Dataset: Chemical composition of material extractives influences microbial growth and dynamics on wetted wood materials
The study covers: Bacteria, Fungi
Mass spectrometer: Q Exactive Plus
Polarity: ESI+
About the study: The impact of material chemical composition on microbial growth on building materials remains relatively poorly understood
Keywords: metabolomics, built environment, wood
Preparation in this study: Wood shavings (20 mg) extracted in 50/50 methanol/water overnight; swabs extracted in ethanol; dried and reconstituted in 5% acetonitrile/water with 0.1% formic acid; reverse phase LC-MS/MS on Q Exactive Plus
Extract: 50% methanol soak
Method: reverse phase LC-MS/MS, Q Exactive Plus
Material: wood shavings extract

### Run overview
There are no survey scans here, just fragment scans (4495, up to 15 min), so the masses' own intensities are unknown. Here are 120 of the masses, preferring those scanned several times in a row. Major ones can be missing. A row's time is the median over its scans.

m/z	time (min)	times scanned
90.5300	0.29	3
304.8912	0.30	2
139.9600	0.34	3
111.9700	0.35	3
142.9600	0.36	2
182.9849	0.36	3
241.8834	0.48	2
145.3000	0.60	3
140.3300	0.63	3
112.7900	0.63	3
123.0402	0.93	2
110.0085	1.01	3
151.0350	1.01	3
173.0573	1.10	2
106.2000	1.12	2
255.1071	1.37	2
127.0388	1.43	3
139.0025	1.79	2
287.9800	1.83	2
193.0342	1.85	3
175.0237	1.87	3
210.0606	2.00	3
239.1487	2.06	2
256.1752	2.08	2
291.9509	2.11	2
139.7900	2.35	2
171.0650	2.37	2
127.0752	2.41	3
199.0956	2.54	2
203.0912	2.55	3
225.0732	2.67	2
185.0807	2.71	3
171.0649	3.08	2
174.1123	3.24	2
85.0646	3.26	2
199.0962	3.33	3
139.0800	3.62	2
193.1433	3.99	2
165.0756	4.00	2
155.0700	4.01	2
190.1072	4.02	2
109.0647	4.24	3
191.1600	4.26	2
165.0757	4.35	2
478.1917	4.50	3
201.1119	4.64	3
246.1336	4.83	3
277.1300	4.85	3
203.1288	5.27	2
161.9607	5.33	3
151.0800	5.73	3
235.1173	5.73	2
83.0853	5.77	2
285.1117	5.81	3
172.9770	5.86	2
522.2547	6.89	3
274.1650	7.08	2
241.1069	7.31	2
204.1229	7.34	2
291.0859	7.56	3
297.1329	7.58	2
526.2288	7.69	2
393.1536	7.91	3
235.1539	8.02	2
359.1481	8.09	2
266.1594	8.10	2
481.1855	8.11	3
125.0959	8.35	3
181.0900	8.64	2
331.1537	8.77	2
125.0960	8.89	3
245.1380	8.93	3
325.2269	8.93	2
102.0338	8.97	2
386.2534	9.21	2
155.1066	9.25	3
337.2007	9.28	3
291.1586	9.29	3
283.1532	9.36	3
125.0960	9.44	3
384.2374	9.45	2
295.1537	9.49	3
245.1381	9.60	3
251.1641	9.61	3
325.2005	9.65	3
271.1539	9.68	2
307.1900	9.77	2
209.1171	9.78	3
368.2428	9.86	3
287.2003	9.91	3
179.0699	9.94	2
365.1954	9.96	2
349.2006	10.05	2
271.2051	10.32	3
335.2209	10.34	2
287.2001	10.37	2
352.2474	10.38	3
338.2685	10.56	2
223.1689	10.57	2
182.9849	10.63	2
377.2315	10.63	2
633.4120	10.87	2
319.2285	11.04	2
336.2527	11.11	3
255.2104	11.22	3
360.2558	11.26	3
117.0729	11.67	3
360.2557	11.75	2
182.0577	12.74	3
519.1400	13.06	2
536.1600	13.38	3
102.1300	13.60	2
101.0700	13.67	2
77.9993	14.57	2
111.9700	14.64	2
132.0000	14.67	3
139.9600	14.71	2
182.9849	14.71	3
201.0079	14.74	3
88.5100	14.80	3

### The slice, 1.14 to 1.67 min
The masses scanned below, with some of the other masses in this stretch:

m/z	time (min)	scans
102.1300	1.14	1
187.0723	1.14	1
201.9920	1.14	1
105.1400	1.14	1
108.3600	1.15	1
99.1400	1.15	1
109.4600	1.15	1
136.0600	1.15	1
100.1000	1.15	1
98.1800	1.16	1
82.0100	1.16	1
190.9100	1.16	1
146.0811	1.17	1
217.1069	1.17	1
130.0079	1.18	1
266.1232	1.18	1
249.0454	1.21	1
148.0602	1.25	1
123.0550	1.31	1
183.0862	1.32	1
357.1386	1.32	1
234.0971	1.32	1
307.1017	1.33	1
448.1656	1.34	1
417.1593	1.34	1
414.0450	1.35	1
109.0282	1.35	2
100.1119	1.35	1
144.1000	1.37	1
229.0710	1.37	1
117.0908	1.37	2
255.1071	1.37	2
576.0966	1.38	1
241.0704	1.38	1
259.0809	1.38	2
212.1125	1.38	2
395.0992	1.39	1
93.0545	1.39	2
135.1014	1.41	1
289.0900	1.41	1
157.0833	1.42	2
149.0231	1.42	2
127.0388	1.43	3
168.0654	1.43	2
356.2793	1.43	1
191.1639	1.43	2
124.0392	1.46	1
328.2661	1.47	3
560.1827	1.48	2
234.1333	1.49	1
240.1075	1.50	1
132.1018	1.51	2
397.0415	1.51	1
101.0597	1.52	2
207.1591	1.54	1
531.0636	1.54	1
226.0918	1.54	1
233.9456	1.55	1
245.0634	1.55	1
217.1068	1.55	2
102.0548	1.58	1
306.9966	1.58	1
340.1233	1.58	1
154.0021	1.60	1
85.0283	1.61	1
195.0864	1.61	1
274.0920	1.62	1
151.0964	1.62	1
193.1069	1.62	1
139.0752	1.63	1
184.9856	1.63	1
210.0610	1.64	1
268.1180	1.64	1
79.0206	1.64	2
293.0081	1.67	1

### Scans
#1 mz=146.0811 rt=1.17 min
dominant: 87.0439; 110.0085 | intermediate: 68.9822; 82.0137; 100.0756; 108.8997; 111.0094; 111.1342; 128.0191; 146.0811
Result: Tentative composition C6H12NO3+. Some main peaks are unassigned, so the spectrum may be mixed.

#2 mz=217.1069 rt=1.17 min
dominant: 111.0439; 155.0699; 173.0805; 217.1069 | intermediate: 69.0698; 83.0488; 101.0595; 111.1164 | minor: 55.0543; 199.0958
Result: Ion formula C10H17O5+; adduct and structure open. (p = 0.93).
Annotated peaks: 217.1069 C10H17O5+ (precursor); 199.0958 C10H15O4+ (loss of H2O); 173.0805 C8H13O4+ (loss of C2H4O); 155.0699 C8H11O3+ (loss of C2H6O2); 111.1164 C8H15+; 111.0439 C6H7O2+; 101.0595 C5H9O2+; 83.0488 C5H7O+; 69.0698 C5H9+

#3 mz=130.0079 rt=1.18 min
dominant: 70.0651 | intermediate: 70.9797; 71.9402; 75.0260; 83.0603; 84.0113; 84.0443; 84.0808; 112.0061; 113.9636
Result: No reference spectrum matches. Formula: undetermined.

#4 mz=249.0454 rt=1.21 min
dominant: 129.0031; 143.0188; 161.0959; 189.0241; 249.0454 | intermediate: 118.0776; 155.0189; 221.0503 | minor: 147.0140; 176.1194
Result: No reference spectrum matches. Formula: undetermined. Losses from the precursor: C2H4O2 to 189.0241.

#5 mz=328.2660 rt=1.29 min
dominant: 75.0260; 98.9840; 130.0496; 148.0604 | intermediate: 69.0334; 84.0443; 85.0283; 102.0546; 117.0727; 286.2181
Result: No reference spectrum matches. Formula: undetermined. Losses from the precursor: C3H6 to 286.2181. Low-mass fragments fit 102.0546 C4H8NO2+, 85.0283 C4H5O2+, 84.0443 C4H6NO+, 69.0334 C4H5O+.

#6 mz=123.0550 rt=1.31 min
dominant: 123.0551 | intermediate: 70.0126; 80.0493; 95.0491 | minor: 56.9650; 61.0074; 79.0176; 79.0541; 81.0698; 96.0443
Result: Ion formula C6H7N2O+; adduct and structure open.

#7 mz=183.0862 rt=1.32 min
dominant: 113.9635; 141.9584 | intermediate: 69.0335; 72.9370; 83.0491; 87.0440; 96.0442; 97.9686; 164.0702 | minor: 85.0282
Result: Ion formula C6H15O6+; adduct and structure open. Some main peaks are unassigned, so the spectrum may be mixed.

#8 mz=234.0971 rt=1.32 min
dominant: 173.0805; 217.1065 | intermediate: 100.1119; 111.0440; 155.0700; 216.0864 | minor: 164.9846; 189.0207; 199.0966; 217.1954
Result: Ion formula C9H16NO6+; adduct and structure open. (p = 0.97).
Annotated peaks: 216.0864 C9H14NO5+ (loss of H2O); 173.0805 C8H13O4+ (loss of CH3NO2); 155.0700 C8H11O3+ (loss of CH5NO3); 111.0440 C6H7O2+; 100.1119 C6H14N+
Candidates for C9H15NO6 [M+H]+, with the chance of each: CC(O)C(C(=O)O)N1CC(O)CC1C(=O)O (in silico): 0.06; 2-[[(1S)-1-carboxyethyl]amino]hexanedioic acid, CC(NC(CCCC(=O)O)C(=O)O)C(=O)O: 0.04; something else: 0.90

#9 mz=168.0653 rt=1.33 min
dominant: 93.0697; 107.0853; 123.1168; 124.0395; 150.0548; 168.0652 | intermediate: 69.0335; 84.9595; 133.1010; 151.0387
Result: Ion formula C8H10NO3+; adduct and structure open.

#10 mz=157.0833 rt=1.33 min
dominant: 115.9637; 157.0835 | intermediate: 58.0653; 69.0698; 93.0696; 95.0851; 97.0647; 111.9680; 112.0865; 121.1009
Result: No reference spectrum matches. Formula: undetermined. Low-mass fragments fit 112.0865 C5H10N3+.

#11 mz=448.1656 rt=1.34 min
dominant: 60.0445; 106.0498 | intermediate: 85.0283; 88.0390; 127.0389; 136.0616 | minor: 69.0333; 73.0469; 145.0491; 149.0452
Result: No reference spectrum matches. Formula: undetermined. Low-mass fragments fit 136.0616 C5H6N5+, 127.0389 C6H7O3+, 106.0498 C3H8NO3+, 88.0390 C3H6NO2+, 85.0283 C4H5O2+, 60.0445 C2H6NO+.

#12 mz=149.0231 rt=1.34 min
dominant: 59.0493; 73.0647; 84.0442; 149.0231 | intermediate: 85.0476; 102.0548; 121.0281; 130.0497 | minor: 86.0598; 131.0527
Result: Tentative composition C8H5O3+. May be an in-source fragment. Some main peaks are unassigned, so the spectrum may be mixed.

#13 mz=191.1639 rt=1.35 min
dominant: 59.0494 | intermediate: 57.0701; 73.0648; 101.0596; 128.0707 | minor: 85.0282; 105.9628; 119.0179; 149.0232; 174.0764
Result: Likely formula C10H22O3 ([M+H]+, ion C10H23O3+). (p = 0.91).
Annotated peaks: 101.0596 C5H9O2+; 73.0648 C4H9O+; 59.0494 C3H7O+; 57.0701 C4H9+
Candidates for C10H22O3 [M+H]+, with the chance of each: 1-(1-butoxypropan-2-yloxy)propan-2-ol, CCCCOCC(C)OCC(C)O: 0.07; 3-(3-butoxypropoxy)propan-1-ol, CCCCOCCCOCCCO (in silico): 0.07; something else: 0.86

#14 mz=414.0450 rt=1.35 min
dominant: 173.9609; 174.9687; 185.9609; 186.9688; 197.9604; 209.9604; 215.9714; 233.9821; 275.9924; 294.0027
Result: Reads as inorganic or metal-containing ion. (p = 0.80)

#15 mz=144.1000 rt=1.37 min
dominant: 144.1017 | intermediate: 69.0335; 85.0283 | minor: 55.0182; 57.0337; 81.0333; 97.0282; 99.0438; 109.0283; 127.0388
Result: Tentative composition C7H14NO2+. (p = 0.89).
Annotated peaks: 144.1017 C7H14NO2+ (precursor); 99.0438 C5H7O2+ (loss of C2H7N); 85.0283 C4H5O2+ (loss of C3H9N); 81.0333 C5H5O+; 69.0335 C4H5O+ (loss of C3H9NO); 57.0337 C3H5O+ (loss of C4H9NO); 55.0182 C3H3O+ (loss of C4H11NO)

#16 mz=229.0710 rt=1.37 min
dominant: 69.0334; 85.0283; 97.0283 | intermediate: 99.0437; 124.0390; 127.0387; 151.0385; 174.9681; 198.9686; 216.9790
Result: Tentative composition C10H13O6+. This spectrum alone may not be enough to confirm it. (p = 0.72).
Annotated peaks: 151.0385 C8H7O3+ (loss of C2H6O3); 127.0387 C6H7O3+; 99.0437 C5H7O2+; 97.0283 C5H5O2+; 85.0283 C4H5O2+; 69.0334 C4H5O+

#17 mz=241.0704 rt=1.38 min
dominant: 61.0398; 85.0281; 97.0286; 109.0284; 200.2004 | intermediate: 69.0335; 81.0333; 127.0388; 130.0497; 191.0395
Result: Tentative composition C11H13O6+. (p = 0.84).
Annotated peaks: 127.0388 C6H7O3+; 109.0284 C6H5O2+; 97.0286 C5H5O2+; 85.0281 C4H5O2+; 81.0333 C5H5O+; 69.0335 C4H5O+

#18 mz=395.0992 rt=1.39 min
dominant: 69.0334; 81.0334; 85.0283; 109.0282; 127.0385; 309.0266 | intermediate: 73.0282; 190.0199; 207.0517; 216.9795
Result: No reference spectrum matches. Formula: undetermined. Low-mass fragments fit 109.0282 C6H5O2+, 85.0283 C4H5O2+, 81.0334 C5H5O+, 73.0282 C3H5O2+, 69.0334 C4H5O+.

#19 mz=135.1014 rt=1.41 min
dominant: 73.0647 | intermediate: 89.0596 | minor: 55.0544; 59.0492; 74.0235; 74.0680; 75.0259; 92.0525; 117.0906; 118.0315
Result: Likely 2-(2-Ethoxyethoxy)ethanol, CCOCCOCCO (C6H14O3, [M+H]+). (p = 0.80). Class: Organooxygen compounds.
Annotated peaks: 89.0596 C4H9O2+ (loss of C2H6O); 73.0647 C4H9O+ (piece *CCOCC)
Candidates for C6H14O3 [M+H]+, with the chance of each: 2-(2-Ethoxyethoxy)ethanol, CCOCCOCCO: 0.80; something else: 0.20

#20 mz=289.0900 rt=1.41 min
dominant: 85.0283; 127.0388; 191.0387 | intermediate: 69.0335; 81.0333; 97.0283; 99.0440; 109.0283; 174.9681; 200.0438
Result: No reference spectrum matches. Formula: undetermined. Low-mass fragments fit 127.0388 C6H7O3+, 109.0283 C6H5O2+, 99.0440 C5H7O2+, 97.0283 C5H5O2+, 85.0283 C4H5O2+, 81.0333 C5H5O+, 69.0335 C4H5O+.

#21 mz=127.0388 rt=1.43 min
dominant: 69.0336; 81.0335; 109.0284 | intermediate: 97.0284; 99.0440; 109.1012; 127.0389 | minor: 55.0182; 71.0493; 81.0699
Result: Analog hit: Monomethyl glutaric acid | COC(=O)CCCC(=O)O | [M+H-H2O]+ | delta -2.0157 | -H2. (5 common, 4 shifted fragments) Ion formula C6H7O3+. The formula is firmer than the structure.
Annotated peaks: 127.0389 C6H7O3+ (precursor); 109.0284 C6H5O2+ (loss of H2O); 99.0440 C5H7O2+ (loss of CO); 97.0284 C5H5O2+ (loss of CH2O); 81.0335 C5H5O+ (loss of CH2O2); 71.0493 C4H7O+ (loss of C2O2); 69.0336 C4H5O+ (loss of C2H2O2); 55.0182 C3H3O+ (loss of C3H4O2)

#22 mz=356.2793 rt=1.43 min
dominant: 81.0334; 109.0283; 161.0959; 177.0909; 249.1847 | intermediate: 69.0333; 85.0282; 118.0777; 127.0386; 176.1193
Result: [M+NH4]+ of C20H34O4; best candidate, uncertain: 1,4-bis(2-tert-butylperoxypropan-2-yl)benzene, CC(C)(C)OOC(C)(C)c1ccc(C(C)(C)OOC(C)(C)C)cc1. A better scan would help confirm this. (p = 0.51).
Annotated peaks: 177.0909 C11H13O2+; 176.1193 C12H16O+•; 161.0959 C11H13O+; 127.0386 C6H7O3+; 118.0777 C9H10+•; 109.0283 C6H5O2+; 85.0282 C4H5O2+; 81.0334 C5H5O+; 69.0333 C4H5O+
Candidates for C20H34O4 [M+NH4]+, with the chance of each: 1,4-bis(2-tert-butylperoxypropan-2-yl)benzene, CC(C)(C)OOC(C)(C)c1ccc(C(C)(C)OOC(C)(C)C)cc1: 0.51; something else: 0.49

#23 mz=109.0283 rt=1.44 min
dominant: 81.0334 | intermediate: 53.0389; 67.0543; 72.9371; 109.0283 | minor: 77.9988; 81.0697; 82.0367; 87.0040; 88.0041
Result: Ion formula C6H5O2+; adduct and structure open. May be an in-source fragment. (p = 1.00).
Annotated peaks: 109.0283 C6H5O2+ (precursor); 81.0334 C5H5O+ (loss of CO); 53.0389 C4H5+ (loss of C2O2)

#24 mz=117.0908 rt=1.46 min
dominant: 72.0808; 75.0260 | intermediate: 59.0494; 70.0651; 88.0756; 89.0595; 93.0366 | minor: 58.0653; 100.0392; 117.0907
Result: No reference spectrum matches. Formula: undetermined. Low-mass fragments fit 89.0595 C4H9O2+, 88.0756 C4H10NO+, 72.0808 C4H10N+, 70.0651 C4H8N+, 59.0494 C3H7O+, 58.0653 C3H8N+.

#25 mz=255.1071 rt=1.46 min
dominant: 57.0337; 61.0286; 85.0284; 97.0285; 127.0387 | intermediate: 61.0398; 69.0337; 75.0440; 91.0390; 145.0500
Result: Likely formula C9H18O8 ([M+H]+, ion C9H19O8+). (p = 0.96).
Annotated peaks: 145.0500 C6H9O4+; 127.0387 C6H7O3+; 97.0285 C5H5O2+; 91.0390 C3H7O3+; 85.0284 C4H5O2+; 75.0440 C3H7O2+; 69.0337 C4H5O+; 61.0286 C2H5O2+; 57.0337 C3H5O+
Candidates for C9H18O8 [M+H]+, with the chance of each: OCC(O)COC1OC(CO)C(O)C(O)C1O: 0.45; 2-(alpha-galactosyl)glycerol, OCC(CO)OC1OC(CO)C(O)C(O)C1O: 0.22; OCC(CO)OC1(O)COC(CO)C(O)C1O: 0.05; something else: 0.28

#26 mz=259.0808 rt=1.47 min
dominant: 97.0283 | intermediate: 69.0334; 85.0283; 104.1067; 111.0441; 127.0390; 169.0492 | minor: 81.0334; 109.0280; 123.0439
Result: Ion formula C11H15O7+; adduct and structure open. (p = 0.99).
Annotated peaks: 169.0492 C8H9O4+ (loss of C3H6O3); 127.0390 C6H7O3+; 123.0439 C7H7O2+; 111.0441 C6H7O2+; 109.0280 C6H5O2+; 97.0283 C5H5O2+; 85.0283 C4H5O2+; 81.0334 C5H5O+; 69.0334 C4H5O+

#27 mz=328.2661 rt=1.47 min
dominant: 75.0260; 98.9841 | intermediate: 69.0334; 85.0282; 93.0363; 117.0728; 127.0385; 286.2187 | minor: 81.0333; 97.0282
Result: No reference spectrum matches. Formula: undetermined. Losses from the precursor: C3H6 to 286.2187. Low-mass fragments fit 127.0385 C6H7O3+, 97.0282 C5H5O2+, 85.0282 C4H5O2+, 69.0334 C4H5O+.

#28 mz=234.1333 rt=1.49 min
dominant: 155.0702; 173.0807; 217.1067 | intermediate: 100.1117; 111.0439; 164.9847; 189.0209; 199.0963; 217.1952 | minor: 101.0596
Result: Ion formula C10H20NO5+; adduct and structure open. (p = 1.00).
Annotated peaks: 217.1067 C10H17O5+ (loss of NH3); 199.0963 C10H15O4+ (loss of H2O + NH3); 173.0807 C8H13O4+ (loss of C2H7NO); 155.0702 C8H11O3+; 111.0439 C6H7O2+; 101.0596 C5H9O2+

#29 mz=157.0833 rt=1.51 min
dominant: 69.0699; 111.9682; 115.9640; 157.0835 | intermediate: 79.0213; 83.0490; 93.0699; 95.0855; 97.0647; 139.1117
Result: Tentative composition C6H14NaO3+. A better scan would help confirm this.

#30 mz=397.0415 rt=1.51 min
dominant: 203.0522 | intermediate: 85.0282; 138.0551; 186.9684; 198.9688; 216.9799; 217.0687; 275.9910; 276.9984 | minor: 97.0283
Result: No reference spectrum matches. Formula: undetermined. Low-mass fragments fit 138.0551 C7H8NO2+, 97.0283 C5H5O2+, 85.0282 C4H5O2+.

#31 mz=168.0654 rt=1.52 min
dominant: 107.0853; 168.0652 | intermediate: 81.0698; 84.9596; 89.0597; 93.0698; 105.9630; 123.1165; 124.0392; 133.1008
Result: Ion formula C8H10NO3+; adduct and structure open.

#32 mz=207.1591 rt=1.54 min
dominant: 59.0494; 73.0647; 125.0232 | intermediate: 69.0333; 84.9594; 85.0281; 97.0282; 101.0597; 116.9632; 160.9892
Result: Likely formula C10H22O4 ([M+H]+, ion C10H23O4+). (p = 0.81).
Annotated peaks: 101.0597 C5H9O2+; 85.0281 C4H5O2+; 73.0647 C4H9O+; 69.0333 C4H5O+; 59.0494 C3H7O+
Candidates for C10H22O4 [M+H]+, with the chance of each: COCC(C)OCC(C)OCC(C)O: 0.10; something else: 0.90

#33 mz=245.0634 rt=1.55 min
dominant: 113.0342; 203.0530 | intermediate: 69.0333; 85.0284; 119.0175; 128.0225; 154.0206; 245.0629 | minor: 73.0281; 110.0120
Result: Tentative composition C8H14NaO7+. This ion alone may not settle the call. Some main peaks are unassigned, so the spectrum may be mixed.

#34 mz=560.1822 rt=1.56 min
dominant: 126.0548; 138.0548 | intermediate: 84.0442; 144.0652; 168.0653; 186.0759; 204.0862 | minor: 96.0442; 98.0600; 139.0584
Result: Ion formula C20H34NO17+; adduct and structure open. (p = 0.99). Class: Organooxygen compounds.
Annotated peaks: 204.0862 C8H14NO5+; 186.0759 C8H12NO4+; 168.0653 C8H10NO3+; 144.0652 C6H10NO3+; 138.0548 C7H8NO2+; 126.0548 C6H8NO2+; 84.0442 C4H6NO+

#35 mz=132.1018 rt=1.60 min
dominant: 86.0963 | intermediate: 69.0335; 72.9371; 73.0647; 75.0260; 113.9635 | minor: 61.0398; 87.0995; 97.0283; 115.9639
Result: Likely formula C6H13NO2 ([M+H]+, ion C6H14NO2+). (p = 0.96). Class: Carboxylic acids and derivatives.
Annotated peaks: 86.0963 C5H12N+ (loss of CH2O2); 73.0647 C4H9O+ (loss of C2H5NO); 69.0335 C4H5O+
Candidates for C6H13NO2 [M+H]+, with the chance of each: Leucine, CC(C)CC(N)C(=O)O: 0.24; Isoleucine, CCC(C)C(N)C(=O)O: 0.11; Norleucine, CCCCC(N)C(=O)O: 0.03; something else: 0.62

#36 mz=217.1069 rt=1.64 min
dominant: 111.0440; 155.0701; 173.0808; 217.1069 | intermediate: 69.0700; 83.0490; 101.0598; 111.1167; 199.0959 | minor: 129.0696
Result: Ion formula C10H17O5+; adduct and structure open. (p = 0.99).
Annotated peaks: 217.1069 C10H17O5+ (precursor); 199.0959 C10H15O4+ (loss of H2O); 173.0808 C8H13O4+ (loss of C2H4O); 155.0701 C8H11O3+ (loss of C2H6O2); 111.1167 C8H15+; 111.0440 C6H7O2+; 101.0598 C5H9O2+; 83.0490 C5H7O+; 69.0700 C5H9+

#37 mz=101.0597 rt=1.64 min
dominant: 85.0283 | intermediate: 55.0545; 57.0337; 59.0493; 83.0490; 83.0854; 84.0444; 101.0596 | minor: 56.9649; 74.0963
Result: Ion formula C5H9O2+; adduct and structure open. May be an in-source fragment. (p = 0.92).
Annotated peaks: 101.0596 C5H9O2+ (precursor); 85.0283 C4H5O2+ (loss of CH4); 83.0490 C5H7O+ (loss of H2O); 59.0493 C3H7O+ (loss of C2H2O); 57.0337 C3H5O+ (loss of C2H4O); 55.0545 C4H7+ (loss of CH2O2)

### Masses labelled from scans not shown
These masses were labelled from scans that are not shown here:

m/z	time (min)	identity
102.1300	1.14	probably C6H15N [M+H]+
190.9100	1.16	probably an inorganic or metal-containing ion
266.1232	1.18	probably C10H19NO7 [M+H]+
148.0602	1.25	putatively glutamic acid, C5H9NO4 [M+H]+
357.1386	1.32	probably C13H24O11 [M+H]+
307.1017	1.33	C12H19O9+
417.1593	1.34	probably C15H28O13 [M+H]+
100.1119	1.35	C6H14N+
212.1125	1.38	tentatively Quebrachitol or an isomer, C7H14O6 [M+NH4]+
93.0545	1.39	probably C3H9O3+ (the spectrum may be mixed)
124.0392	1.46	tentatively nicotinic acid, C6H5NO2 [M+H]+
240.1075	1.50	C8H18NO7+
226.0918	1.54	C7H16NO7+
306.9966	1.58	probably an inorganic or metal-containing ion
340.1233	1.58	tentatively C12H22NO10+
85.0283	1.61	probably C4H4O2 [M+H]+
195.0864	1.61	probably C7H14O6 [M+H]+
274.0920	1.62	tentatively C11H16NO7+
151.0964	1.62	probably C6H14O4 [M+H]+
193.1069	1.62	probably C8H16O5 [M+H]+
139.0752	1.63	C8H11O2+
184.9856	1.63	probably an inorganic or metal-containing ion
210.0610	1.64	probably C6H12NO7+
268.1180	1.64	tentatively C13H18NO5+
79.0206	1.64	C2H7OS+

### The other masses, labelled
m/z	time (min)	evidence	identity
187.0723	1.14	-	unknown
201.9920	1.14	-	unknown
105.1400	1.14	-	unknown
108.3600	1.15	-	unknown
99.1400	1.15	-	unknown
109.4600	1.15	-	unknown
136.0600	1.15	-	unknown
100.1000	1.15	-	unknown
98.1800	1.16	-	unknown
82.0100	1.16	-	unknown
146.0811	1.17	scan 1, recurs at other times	tentatively C6H12NO3+ (the spectrum may be mixed) (perhaps background, or a peak's tail)
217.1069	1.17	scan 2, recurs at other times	C10H17O5+ (perhaps background, or a peak's tail)
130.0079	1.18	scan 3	unknown
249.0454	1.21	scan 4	unknown
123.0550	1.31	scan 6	probably C6H7N2O+
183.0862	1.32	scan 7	probably C6H15O6+ (the spectrum may be mixed)
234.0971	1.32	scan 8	C9H16NO6+
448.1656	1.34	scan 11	unknown
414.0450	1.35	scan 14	probably an inorganic or metal-containing ion
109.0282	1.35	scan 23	C6H5O2+
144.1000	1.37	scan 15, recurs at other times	tentatively C7H14NO2+ (perhaps background, or a peak's tail)
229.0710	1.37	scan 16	tentatively C10H13O6+
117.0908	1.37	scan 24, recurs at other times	unknown (perhaps background, or a peak's tail)
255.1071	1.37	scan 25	probably C9H18O8 [M+H]+
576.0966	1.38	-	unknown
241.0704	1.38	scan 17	tentatively C11H13O6+
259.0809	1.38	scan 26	C11H15O7+
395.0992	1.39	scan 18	unknown
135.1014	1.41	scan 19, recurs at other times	likely 2-(2-Ethoxyethoxy)ethanol, C6H14O3 [M+H]+, usually a lab contaminant (perhaps background, or a peak's tail)
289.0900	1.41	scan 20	unknown
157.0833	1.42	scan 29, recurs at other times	tentatively C6H14NaO3+ (perhaps background, or a peak's tail)
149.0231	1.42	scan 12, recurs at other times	tentatively C8H5O3+ (the spectrum may be mixed) (perhaps background, or a peak's tail)
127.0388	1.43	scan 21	C6H7O3+
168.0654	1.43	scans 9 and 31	probably C8H10NO3+
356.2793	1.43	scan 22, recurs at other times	tentatively 1,4-bis(2-tert-butylperoxypropan-2-yl)benzene, C20H34O4 [M+NH4]+, usually a lab contaminant (perhaps background, or a peak's tail)
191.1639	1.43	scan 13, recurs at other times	probably C10H22O3 [M+H]+ (perhaps background, or a peak's tail)
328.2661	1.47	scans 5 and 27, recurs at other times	unknown (perhaps background, or a peak's tail)
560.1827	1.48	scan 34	C20H34NO17+
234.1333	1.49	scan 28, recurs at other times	C10H20NO5+ (perhaps background, or a peak's tail)
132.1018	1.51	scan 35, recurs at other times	probably C6H13NO2 [M+H]+ (perhaps background, or a peak's tail)
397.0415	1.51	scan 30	unknown
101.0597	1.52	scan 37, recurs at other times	C5H9O2+ (perhaps background, or a peak's tail)
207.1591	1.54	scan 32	probably C10H22O4 [M+H]+
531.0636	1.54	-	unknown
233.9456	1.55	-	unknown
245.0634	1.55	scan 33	tentatively C8H14NaO7+ (the spectrum may be mixed)
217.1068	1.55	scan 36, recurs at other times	C10H17O5+ (perhaps background, or a peak's tail)
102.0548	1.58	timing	probably [M+NH4]+ of the molecule that gives 85.0283 (C4H4O2)
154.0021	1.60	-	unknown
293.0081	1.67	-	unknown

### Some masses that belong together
- At 1.61 min, 2 masses probably come from one molecule, C4H4O2: 85.0283 [M+H]+ and 102.0548 [M+NH4]+.